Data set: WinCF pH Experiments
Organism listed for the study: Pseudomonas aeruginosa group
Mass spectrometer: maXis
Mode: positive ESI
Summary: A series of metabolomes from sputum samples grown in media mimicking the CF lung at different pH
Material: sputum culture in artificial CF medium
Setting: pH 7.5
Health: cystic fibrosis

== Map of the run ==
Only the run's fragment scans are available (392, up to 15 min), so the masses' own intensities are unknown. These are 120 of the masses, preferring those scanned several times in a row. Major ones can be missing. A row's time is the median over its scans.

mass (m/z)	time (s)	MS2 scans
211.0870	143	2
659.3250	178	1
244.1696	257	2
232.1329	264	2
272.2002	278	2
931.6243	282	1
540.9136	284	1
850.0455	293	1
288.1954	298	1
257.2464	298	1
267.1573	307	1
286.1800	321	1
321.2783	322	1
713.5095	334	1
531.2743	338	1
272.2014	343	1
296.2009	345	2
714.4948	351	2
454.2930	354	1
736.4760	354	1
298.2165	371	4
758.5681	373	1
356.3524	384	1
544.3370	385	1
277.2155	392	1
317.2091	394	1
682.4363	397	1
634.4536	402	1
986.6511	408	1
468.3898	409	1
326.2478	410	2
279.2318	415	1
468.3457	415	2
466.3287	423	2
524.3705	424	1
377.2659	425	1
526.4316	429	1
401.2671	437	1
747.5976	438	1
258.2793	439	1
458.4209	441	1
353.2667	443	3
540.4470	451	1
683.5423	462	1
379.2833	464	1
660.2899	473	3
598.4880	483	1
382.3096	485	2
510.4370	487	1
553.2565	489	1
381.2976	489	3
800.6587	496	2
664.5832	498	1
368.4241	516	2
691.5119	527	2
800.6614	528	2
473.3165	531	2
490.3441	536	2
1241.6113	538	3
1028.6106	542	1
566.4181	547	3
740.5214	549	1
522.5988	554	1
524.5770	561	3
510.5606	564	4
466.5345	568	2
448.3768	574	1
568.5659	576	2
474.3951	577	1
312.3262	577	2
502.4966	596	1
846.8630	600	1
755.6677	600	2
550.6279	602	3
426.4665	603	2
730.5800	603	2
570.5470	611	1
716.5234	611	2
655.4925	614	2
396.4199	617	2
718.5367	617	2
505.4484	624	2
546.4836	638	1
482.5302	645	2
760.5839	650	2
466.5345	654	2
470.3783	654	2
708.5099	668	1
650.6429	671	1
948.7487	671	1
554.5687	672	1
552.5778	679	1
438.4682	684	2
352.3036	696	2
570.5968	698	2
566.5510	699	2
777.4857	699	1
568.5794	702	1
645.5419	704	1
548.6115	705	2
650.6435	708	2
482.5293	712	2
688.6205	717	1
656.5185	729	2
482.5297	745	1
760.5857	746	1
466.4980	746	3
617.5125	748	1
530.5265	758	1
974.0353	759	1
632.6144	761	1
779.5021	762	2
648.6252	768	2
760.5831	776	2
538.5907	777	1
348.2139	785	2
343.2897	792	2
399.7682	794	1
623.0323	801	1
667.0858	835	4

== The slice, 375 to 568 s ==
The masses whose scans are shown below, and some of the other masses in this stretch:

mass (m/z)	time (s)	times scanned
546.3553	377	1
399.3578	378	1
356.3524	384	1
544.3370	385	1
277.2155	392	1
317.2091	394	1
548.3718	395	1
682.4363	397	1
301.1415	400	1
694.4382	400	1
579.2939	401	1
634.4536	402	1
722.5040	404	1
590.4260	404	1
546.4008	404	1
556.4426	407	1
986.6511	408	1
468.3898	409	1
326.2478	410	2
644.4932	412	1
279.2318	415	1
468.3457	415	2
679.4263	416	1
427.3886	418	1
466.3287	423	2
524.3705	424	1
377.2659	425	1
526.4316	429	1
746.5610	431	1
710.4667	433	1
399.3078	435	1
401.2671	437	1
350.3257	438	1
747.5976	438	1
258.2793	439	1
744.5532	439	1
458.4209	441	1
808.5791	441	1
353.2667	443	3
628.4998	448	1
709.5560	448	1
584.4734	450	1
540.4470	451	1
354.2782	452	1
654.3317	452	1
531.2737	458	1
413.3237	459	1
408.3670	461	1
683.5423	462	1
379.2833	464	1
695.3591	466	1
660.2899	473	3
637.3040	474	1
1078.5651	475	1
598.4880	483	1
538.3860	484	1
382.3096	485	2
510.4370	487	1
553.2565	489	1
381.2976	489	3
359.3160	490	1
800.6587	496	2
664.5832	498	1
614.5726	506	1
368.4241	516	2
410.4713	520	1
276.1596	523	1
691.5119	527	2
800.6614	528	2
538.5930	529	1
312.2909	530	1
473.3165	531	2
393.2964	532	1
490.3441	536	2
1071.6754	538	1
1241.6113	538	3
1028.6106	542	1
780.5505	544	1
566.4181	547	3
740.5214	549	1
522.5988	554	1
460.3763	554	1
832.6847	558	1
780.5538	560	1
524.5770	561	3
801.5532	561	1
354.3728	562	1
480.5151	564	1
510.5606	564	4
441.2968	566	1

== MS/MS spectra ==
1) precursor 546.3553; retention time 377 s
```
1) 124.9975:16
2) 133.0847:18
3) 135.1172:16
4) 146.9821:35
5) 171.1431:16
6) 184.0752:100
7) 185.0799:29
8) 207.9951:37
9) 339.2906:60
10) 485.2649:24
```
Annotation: Tentative composition C28H53NO7P+.

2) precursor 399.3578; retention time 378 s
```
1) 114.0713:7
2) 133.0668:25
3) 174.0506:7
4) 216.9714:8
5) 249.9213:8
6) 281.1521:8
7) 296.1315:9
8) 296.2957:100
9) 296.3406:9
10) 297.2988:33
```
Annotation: Tentative composition C23H47N2O3+. Estimated probability 0.69.
Peak formulas, by exact mass:
- 296.2957 = C19H38NO+
Ranked candidates for C23H46N2O3 [M+H]+:
- 50% pendecamaine, CCCCCCCCCCCCCCCC(=O)NCCC[N+](C)(C)CC(=O)[O-]
- 50% something else

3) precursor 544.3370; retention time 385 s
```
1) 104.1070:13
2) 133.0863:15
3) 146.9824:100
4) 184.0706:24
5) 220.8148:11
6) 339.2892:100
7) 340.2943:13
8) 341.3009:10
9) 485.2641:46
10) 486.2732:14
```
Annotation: Tentatively the lipid LPC 20:4 (C28H50NO7P, [M+H]+). Estimated probability 0.57.
Peak formulas, by exact mass:
- 104.1070 = C5H14NO+
- 339.2892 = C21H39O3+
- 485.2641 = C25H42O7P+ loss of C3H9N
- 486.2732 = C25H43O7P+•

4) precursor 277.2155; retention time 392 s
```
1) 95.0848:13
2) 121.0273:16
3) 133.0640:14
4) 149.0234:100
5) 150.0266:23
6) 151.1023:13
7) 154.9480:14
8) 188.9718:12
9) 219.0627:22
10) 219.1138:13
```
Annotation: Tentative composition C18H29O2+. Much of the strong signal is not assigned to this ion.

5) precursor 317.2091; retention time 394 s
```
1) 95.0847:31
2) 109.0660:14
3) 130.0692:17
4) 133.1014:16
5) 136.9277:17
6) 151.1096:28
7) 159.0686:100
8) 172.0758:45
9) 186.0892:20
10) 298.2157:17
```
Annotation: By mass alone: 133.1014 C10H13+, 95.0847 C7H11+. No confident formula. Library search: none.

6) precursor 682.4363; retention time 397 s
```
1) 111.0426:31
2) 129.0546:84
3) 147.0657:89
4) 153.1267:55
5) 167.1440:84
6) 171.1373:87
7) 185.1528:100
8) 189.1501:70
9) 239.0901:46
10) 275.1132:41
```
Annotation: Tentative composition C33H64NO13+. Estimated probability 0.59.
Peak formulas, by exact mass:
- 129.0546 = C6H9O3+
- 147.0657 = C6H11O4+
- 153.1267 = C10H17O+
- 171.1373 = C10H19O2+
- 185.1528 = C11H21O2+
- 189.1501 = C13H19N+•
- 239.0901 = C12H15O5+
- 275.1132 = C12H19O7+

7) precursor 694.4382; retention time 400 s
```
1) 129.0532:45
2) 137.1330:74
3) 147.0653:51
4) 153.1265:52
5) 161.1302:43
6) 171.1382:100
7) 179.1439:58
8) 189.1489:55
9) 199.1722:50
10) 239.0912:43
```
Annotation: Tentative composition C34H64NO13+. Estimated probability 0.59.
Peak formulas, by exact mass:
- 137.1330 = C10H17+
- 147.0653 = C6H11O4+
- 153.1265 = C10H17O+
- 171.1382 = C10H19O2+
- 179.1439 = C12H19O+
- 189.1489 = C10H21O3+
- 239.0912 = C12H15O5+
Ranked candidates for C34H60O13 [M+NH4]+:
- 13% CCCCCCC=CCC(CC(=O)O)OC(=O)CC(CCCCCCC)OC1OC(C)C(O)C(O)C1OC1OC(C)C(O)C(O)C1O
- 5% CCCCCC=CCCC(CC(=O)OC(CCCCCCC)CC(=O)O)OC1OC(C)C(O)C(O)C1OC1OC(C)C(O)C(O)C1O
- 4% CCCCCCCCCC(=CC(=O)O)OC(=O)CC(CCCCCCC)OC1OC(C)C(O)C(O)C1OC1OC(C)C(O)C(O)C1O
- 4% Ustilipid B, CCCCCCCCCCCCCCCC(=O)OC1C(OC(C)=O)C(COC(C)=O)OC(OCC(O)C(O)CO)C1OC(=O)CCC
- 74% something else

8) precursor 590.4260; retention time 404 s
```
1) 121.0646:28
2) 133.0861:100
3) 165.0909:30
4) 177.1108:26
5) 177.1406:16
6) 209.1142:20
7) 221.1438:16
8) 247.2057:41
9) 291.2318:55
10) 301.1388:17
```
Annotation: [M+NH4]+ of C31H56O9, probably CCCCCCCCCc1ccc(OCCOCCOCCOCCOCCOCCOCCOCCO)cc1. Estimated probability 0.71.
Peak formulas, by exact mass:
- 121.0646 = C8H9O+
- 165.0909 = C10H13O2+
- 247.2057 = C17H27O+
- 291.2318 = C19H31O2+
Ranked candidates for C31H56O9 [M+NH4]+:
- 71% CCCCCCCCCc1ccc(OCCOCCOCCOCCOCCOCCOCCOCCO)cc1
- 29% something else

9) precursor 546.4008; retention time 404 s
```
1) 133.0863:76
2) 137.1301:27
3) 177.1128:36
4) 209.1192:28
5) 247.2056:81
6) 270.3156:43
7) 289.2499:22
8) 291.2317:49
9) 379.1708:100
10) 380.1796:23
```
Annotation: Tentative composition C29H56NO8+.

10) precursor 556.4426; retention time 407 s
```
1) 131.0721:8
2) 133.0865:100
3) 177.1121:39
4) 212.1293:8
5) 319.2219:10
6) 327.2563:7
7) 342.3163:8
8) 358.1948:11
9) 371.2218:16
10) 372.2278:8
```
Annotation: Likely formula C28H58O9 ([M+NH4]+, ion C28H62NO9+). Estimated probability 0.90.
Peak formulas, by exact mass:
- 133.0865 = C6H13O3+
- 177.1121 = C8H17O4+
Ranked candidates for C28H58O9 [M+NH4]+:
- 50% Octaethylene glycol monododecyl ether, CCCCCCCCCCCCOCCOCCOCCOCCOCCOCCOCCOCCO
- 50% something else

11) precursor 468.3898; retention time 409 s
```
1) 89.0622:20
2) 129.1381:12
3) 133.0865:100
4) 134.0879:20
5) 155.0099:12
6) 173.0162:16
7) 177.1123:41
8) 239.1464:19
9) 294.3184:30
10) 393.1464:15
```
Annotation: Likely formula C24H50O7 ([M+NH4]+, ion C24H54NO7+). Much of the strong signal is not assigned to this ion.

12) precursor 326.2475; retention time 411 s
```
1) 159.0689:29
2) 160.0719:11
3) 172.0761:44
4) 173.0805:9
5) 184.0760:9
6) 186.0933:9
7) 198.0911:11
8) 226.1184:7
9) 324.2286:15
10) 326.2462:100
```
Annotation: Ion formula C22H32NO+; adduct and structure open.

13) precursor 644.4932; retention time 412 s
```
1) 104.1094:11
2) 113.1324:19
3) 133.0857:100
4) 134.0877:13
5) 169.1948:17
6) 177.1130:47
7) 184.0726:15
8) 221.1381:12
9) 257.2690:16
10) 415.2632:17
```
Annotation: Likely formula C32H66O11 ([M+NH4]+, ion C32H70NO11+). Estimated probability 0.74.
Peak formulas, by exact mass:
- 113.1324 = C8H17+
- 133.0857 = C6H13O3+
- 169.1948 = C12H25+
- 177.1130 = C8H17O4+
- 221.1381 = C10H21O5+
Ranked candidates for C32H66O11 [M+NH4]+:
- 45% CCCCCCCCCCCCOCCOCCOCCOCCOCCOCCOCCOCCOCCOCCO
- 6% CCCCCCOCCOCCOCCOCCOCCOCCOCCOCCOCCOCCOCCCCCC
- 49% something else

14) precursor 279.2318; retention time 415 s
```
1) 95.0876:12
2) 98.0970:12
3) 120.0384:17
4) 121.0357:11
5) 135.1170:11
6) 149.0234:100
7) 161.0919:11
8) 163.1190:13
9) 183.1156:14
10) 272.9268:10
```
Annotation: Tentative composition C18H31O2+. Much of the strong signal is not assigned to this ion.

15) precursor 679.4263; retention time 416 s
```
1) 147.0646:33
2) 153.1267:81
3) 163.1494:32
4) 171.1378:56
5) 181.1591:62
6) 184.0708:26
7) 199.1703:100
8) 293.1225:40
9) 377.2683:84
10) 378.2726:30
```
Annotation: Likely formula C34H62O13 ([M+H]+, ion C34H63O13+).

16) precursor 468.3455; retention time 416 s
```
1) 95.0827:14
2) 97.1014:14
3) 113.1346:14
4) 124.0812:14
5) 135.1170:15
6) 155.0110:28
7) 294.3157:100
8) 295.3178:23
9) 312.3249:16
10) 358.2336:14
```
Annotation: By mass alone: 135.1170 C10H15+, 97.1014 C7H13+. Ranked ion formulas (unconfirmed): C23H51NO6P+ 0.40. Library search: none.

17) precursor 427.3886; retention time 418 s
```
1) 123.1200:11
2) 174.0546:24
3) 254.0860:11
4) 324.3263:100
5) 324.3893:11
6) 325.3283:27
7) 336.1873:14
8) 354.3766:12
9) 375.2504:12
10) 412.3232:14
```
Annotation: Ranked ion formulas (unconfirmed): C25H51N2O3+ 0.11. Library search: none.

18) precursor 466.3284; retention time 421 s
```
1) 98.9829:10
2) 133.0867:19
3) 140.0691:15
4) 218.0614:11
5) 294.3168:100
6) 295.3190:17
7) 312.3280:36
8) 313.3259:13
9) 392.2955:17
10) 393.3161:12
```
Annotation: Ion formula C23H49NO6P+; adduct and structure open. A better scan would help confirm this.

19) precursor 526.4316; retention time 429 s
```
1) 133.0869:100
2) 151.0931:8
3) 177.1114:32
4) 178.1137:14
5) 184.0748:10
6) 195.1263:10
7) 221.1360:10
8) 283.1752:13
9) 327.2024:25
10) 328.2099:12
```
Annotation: Tentative composition C27H60NO8+.

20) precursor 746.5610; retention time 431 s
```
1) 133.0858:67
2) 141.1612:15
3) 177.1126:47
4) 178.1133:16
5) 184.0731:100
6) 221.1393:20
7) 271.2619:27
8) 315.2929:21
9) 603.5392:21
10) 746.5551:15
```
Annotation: No confident formula. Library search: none.

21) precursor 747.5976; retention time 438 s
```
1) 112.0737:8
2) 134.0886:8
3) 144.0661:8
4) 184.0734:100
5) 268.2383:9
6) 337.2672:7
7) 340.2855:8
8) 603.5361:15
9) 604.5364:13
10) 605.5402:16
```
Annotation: By mass alone: 144.0661 C6H10NO3+. No confident formula. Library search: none.

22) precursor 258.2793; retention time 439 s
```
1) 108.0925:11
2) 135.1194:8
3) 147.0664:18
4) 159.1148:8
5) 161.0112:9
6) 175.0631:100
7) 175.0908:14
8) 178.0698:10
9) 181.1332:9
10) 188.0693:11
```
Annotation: Tentative composition C16H36NO+. Much of the strong signal is not assigned to this ion.

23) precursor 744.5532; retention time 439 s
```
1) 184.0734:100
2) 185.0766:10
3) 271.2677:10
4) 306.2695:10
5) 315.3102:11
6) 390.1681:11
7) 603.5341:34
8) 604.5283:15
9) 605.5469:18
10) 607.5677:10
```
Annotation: Tentative composition C41H79NO8P+. Estimated probability 0.87.
Peak formulas, by exact mass:
- 184.0734 = C5H15NO4P+
- 603.5341 = C39H71O4+
- 604.5283 = C38H70NO4+
- 605.5469 = C39H73O4+
- 607.5677 = C39H75O4+

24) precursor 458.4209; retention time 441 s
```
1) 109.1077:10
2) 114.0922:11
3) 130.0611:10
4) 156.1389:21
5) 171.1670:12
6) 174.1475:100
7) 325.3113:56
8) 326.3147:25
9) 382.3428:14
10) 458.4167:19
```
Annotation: Tentative composition C27H56NO4+. Estimated probability 0.58.
Peak formulas, by exact mass:
- 114.0922 = C6H12NO+
- 156.1389 = C9H18NO+
- 174.1475 = C9H20NO2+
- 325.3113 = C21H41O2+
- 458.4167 = C27H56NO4+ (precursor)

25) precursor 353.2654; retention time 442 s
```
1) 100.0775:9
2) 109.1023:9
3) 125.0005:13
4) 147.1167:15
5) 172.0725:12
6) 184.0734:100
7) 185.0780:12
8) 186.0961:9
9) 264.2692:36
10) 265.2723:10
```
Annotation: By mass alone: 147.1167 C11H15+. No confident formula. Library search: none.

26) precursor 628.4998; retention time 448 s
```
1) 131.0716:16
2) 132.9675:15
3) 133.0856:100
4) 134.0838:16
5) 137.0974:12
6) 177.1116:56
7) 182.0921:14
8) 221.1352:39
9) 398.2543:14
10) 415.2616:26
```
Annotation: Tentative composition C32H70NO10+. A better scan would help confirm this.

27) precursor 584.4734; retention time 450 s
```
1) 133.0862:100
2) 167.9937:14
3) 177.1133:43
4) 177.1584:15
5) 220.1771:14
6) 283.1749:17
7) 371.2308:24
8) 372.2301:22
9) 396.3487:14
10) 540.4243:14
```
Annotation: Tentative composition C30H66NO9+. A better scan would help confirm this.

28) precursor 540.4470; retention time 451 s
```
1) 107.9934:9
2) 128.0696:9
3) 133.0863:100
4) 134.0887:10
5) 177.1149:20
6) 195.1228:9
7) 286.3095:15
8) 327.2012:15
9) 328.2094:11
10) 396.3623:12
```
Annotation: Likely formula C28H58O8 ([M+NH4]+, ion C28H62NO8+). Estimated probability 0.74. Class: Organooxygen compounds.
Peak formulas, by exact mass:
- 195.1228 = C8H19O5+
- 286.3095 = C18H40NO+
- 327.2012 = C14H31O8+
Ranked candidates for C28H58O8 [M+NH4]+:
- 38% CCCCCCCCCCCCCCOCCOCCOCCOCCOCCOCCOCCO
- 5% CCCCCCCCOCCOCCOCCOCCOCCOCCOCCOCCCCCC
- 5% CCCCCCCCCCCCOCCOCCOCCOCCOCCOCCOCCOCC
- 4% CCCCCCCOCCOCCOCCOCCOCCOCCOCCOCCCCCCC
- 48% something else

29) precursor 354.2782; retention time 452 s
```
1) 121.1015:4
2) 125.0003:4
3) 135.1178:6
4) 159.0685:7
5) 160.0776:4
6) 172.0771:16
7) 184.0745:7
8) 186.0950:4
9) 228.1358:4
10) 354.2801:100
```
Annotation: By mass alone: 121.1015 C9H13+. No confident formula. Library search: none.

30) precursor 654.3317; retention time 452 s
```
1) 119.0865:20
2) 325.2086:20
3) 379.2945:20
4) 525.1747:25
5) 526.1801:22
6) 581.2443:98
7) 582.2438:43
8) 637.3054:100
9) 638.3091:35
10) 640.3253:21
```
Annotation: Tentative composition C33H54NO8P2+. This spectrum alone may not be enough to confirm it. Estimated probability 0.65.
Peak formulas, by exact mass:
- 379.2945 = C20H44O4P+
- 581.2443 = C29H43O8P2+ loss of C4H11N
- 637.3054 = C33H51O8P2+ loss of NH3
Ranked candidates for C33H50O8P2 [M+NH4]+:
- 34% CC(C)(C)c1ccc(OP2(=O)OCC3(CO2)COP(=O)(Oc2ccc(C(C)(C)C)cc2C(C)(C)C)OC3)c(C(C)(C)C)c1
- 66% something else

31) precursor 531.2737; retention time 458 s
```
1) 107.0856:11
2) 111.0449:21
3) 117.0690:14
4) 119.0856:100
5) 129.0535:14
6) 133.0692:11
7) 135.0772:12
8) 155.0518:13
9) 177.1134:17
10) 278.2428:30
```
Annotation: By mass alone: 119.0856 C9H11+, 117.0690 C9H9+, 111.0449 C6H7O2+, 107.0856 C8H11+. No confident formula. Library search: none.

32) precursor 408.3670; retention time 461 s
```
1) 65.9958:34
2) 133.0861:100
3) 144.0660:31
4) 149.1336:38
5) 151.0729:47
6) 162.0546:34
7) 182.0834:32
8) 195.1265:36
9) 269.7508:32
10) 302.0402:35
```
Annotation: By mass alone: 144.0660 C6H10NO3+, 133.0861 C6H13O3+. Possible markers: 133.0861 (polyethylene glycol unit). No confident formula. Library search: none.

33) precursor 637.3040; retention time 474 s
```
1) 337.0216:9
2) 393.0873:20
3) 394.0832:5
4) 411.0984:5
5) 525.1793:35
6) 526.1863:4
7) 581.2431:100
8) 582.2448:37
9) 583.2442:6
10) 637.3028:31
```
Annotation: Tentative composition C33H51O8P2+. Estimated probability 0.58.
Peak formulas, by exact mass:
- 393.0873 = C15H23O8P2+
- 525.1793 = C25H35O8P2+
- 581.2431 = C29H43O8P2+ loss of C4H8
- 637.3028 = C33H51O8P2+ (precursor)
Ranked candidates for C33H50O8P2 [M+H]+:
- 37% CC(C)(C)c1ccc(OP2(=O)OCC3(CO2)COP(=O)(Oc2ccc(C(C)(C)C)cc2C(C)(C)C)OC3)c(C(C)(C)C)c1
- 63% something else

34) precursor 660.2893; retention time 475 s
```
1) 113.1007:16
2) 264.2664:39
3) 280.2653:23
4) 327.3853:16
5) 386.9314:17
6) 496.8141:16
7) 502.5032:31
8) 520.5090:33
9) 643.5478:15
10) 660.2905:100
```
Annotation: Tentative composition C38H43N3NaO4S+. A better scan would help confirm this.

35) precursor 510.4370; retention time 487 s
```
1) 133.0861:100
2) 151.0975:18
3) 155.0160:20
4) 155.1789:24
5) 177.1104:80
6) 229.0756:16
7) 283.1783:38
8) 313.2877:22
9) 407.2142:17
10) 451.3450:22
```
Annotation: Tentative composition C27H60NO7+.

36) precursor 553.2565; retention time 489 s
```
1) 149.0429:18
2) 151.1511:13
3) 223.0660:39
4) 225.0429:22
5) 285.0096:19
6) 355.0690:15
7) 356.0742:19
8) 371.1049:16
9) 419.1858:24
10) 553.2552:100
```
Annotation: No confident formula. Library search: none.

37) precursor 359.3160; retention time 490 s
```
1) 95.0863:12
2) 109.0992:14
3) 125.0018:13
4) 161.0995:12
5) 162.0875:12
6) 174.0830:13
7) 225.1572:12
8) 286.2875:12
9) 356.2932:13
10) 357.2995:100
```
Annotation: Tentative composition C21H43O4+.

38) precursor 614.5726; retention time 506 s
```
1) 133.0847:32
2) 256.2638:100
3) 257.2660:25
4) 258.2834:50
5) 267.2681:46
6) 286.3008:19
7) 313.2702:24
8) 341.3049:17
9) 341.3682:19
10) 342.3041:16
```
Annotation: Tentative composition C37H76NO5+. Much of the strong signal is not assigned to this ion.

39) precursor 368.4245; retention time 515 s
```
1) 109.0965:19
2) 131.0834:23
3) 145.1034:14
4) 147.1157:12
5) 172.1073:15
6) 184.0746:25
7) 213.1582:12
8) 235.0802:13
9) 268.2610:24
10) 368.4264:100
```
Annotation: No confident formula. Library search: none.

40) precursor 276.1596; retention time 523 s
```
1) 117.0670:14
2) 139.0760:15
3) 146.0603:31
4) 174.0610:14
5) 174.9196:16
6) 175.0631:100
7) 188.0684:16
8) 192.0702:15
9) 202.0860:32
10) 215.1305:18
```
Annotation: Likely formula C16H21NO3 ([M+H]+, ion C16H22NO3+). Estimated probability 0.81.
Peak formulas, by exact mass:
- 139.0760 = C8H11O2+
- 146.0603 = C9H8NO+
- 175.0631 = C10H9NO2+•
- 202.0860 = C12H12NO2+ loss of C4H10O
- 215.1305 = C14H17NO+•

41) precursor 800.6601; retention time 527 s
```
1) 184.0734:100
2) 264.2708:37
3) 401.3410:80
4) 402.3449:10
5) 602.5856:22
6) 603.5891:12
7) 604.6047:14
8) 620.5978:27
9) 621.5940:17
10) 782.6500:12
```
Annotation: Neutral losses: H2O to 782.6500, C6H12O6 to 620.5978. No confident formula. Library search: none.

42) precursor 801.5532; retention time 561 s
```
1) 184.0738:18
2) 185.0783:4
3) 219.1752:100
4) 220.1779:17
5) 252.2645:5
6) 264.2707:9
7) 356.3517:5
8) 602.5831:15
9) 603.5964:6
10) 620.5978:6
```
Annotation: [M+NH4]+ of C48H69N3O6; a weak lead is Irganox 3114, CC(C)(C)c1cc(Cn2c(=O)n(Cc3cc(C(C)(C)C)c(O)c(C(C)(C)C)c3)c(=O)n(Cc3cc(C(C)(C)C)c(O)c(C(C)(C)C)c3)c2=O)cc(C(C)(C)C)c1O or something close to it. Estimated probability 0.57.
Peak formulas, by exact mass:
- 219.1752 = C15H23O+
- 356.3517 = C22H46NO2+
Ranked candidates for C48H69N3O6 [M+NH4]+:
- 43% Irganox 3114, CC(C)(C)c1cc(Cn2c(=O)n(Cc3cc(C(C)(C)C)c(O)c(C(C)(C)C)c3)c(=O)n(Cc3cc(C(C)(C)C)c(O)c(C(C)(C)C)c3)c2=O)cc(C(C)(C)C)c1O
- 4% CC(C)(C)c1cc(Cn2c(=O)n(Cc3cc(C(C)(C)C)c(O)c(C(C)(C)C)c3)c(=O)n(Cc3ccc(C(C)(C)C)c(O)c3C(C)(C)C)c2=O)cc(C(C)(C)C)c1O
- 53% something else

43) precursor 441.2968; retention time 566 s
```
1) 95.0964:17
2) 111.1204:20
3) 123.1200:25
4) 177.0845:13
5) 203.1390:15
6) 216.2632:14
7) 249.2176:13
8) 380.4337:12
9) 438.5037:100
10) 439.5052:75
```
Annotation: No confident formula. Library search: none.

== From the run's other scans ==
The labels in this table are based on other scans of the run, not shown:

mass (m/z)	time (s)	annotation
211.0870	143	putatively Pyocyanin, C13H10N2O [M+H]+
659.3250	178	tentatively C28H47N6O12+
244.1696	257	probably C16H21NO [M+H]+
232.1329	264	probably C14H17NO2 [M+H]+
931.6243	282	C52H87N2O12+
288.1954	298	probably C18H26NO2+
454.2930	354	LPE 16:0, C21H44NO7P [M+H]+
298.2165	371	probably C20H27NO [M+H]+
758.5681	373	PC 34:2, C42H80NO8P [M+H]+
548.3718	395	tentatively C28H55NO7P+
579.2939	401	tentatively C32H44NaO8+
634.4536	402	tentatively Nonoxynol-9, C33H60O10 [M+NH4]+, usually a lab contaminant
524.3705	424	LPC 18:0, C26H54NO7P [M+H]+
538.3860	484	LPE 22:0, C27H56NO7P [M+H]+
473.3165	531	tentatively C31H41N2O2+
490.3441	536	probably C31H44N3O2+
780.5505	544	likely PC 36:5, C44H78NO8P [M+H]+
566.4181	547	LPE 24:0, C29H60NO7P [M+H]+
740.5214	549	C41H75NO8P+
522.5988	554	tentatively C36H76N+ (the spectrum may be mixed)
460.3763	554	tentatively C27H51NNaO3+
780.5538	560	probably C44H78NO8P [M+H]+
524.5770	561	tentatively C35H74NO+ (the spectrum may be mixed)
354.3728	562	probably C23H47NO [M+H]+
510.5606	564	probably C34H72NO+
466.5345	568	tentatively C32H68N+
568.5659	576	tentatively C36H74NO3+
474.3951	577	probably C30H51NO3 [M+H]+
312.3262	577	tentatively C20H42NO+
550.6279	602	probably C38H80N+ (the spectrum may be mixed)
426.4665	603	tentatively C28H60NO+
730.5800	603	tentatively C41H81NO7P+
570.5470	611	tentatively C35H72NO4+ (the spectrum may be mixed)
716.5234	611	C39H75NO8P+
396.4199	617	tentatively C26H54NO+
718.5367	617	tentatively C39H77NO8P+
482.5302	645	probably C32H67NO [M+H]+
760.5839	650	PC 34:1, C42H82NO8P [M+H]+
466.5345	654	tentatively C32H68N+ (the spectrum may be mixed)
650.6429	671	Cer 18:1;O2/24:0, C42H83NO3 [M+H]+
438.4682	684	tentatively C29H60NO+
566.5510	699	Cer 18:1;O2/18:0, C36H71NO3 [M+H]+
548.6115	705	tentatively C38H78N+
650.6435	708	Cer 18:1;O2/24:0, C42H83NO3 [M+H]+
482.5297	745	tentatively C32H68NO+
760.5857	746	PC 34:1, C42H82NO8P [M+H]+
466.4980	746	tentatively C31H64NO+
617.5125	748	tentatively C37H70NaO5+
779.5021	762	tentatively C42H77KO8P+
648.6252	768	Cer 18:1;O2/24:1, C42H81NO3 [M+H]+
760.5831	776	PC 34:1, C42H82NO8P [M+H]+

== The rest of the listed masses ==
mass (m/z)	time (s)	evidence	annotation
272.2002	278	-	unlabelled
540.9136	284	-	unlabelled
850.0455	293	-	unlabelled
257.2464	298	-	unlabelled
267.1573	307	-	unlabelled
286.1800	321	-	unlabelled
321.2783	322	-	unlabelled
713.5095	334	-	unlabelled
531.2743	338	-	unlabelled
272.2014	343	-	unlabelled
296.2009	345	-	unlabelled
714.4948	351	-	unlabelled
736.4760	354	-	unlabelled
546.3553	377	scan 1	tentatively C28H53NO7P+
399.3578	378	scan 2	tentatively C23H47N2O3+
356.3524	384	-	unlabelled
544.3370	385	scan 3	tentatively LPC 20:4, C28H50NO7P [M+H]+
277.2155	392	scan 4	tentatively C18H29O2+ (the spectrum may be mixed)
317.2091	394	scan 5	unlabelled
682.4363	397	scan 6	tentatively C33H64NO13+
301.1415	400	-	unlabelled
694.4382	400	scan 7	tentatively C34H64NO13+
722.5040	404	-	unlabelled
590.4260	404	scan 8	likely CCCCCCCCCc1ccc(OCCOCCOCCOCCOCCOCCOCCOCCO)cc1, C31H56O9 [M+NH4]+, usually a lab contaminant
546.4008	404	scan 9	tentatively C29H56NO8+
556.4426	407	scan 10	probably C28H58O9 [M+NH4]+
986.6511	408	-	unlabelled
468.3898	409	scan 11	probably C24H50O7 [M+NH4]+ (the spectrum may be mixed)
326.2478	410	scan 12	probably C22H32NO+
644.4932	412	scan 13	probably C32H66O11 [M+NH4]+
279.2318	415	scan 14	tentatively C18H31O2+ (the spectrum may be mixed)
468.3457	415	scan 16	unlabelled
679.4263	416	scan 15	probably C34H62O13 [M+H]+
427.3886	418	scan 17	unlabelled
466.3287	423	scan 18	probably C23H49NO6P+
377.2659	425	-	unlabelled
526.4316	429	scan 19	tentatively C27H60NO8+
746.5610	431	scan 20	unlabelled
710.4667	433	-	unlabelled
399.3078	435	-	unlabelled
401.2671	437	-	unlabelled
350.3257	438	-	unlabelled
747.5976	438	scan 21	unlabelled
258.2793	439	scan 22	tentatively C16H36NO+ (the spectrum may be mixed)
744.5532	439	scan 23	tentatively C41H79NO8P+
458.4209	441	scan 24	tentatively C27H56NO4+
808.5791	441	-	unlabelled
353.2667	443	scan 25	unlabelled
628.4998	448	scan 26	tentatively C32H70NO10+
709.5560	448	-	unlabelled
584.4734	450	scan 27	tentatively C30H66NO9+
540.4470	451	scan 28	probably C28H58O8 [M+NH4]+
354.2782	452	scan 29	unlabelled
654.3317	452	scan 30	tentatively C33H54NO8P2+
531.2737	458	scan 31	unlabelled
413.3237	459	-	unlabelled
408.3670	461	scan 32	unlabelled
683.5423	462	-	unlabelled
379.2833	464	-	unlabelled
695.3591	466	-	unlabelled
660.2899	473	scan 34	tentatively C38H43N3NaO4S+
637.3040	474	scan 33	tentatively C33H51O8P2+
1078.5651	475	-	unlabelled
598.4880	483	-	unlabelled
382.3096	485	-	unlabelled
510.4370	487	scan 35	tentatively C27H60NO7+
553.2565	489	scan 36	unlabelled
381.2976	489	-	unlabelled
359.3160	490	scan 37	tentatively C21H43O4+
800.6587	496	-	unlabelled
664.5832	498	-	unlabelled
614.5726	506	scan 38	tentatively C37H76NO5+ (the spectrum may be mixed)
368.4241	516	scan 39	unlabelled
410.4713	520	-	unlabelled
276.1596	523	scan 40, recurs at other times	probably C16H21NO3 [M+H]+ (perhaps background, or a peak's tail)
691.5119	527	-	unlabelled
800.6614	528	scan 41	unlabelled
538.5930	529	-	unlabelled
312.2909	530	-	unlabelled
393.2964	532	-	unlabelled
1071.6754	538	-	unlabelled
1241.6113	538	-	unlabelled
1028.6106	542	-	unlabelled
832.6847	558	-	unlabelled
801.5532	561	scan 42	tentatively Irganox 3114 or an isomer, C48H69N3O6 [M+NH4]+, usually a lab contaminant
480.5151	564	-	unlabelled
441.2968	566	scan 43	unlabelled
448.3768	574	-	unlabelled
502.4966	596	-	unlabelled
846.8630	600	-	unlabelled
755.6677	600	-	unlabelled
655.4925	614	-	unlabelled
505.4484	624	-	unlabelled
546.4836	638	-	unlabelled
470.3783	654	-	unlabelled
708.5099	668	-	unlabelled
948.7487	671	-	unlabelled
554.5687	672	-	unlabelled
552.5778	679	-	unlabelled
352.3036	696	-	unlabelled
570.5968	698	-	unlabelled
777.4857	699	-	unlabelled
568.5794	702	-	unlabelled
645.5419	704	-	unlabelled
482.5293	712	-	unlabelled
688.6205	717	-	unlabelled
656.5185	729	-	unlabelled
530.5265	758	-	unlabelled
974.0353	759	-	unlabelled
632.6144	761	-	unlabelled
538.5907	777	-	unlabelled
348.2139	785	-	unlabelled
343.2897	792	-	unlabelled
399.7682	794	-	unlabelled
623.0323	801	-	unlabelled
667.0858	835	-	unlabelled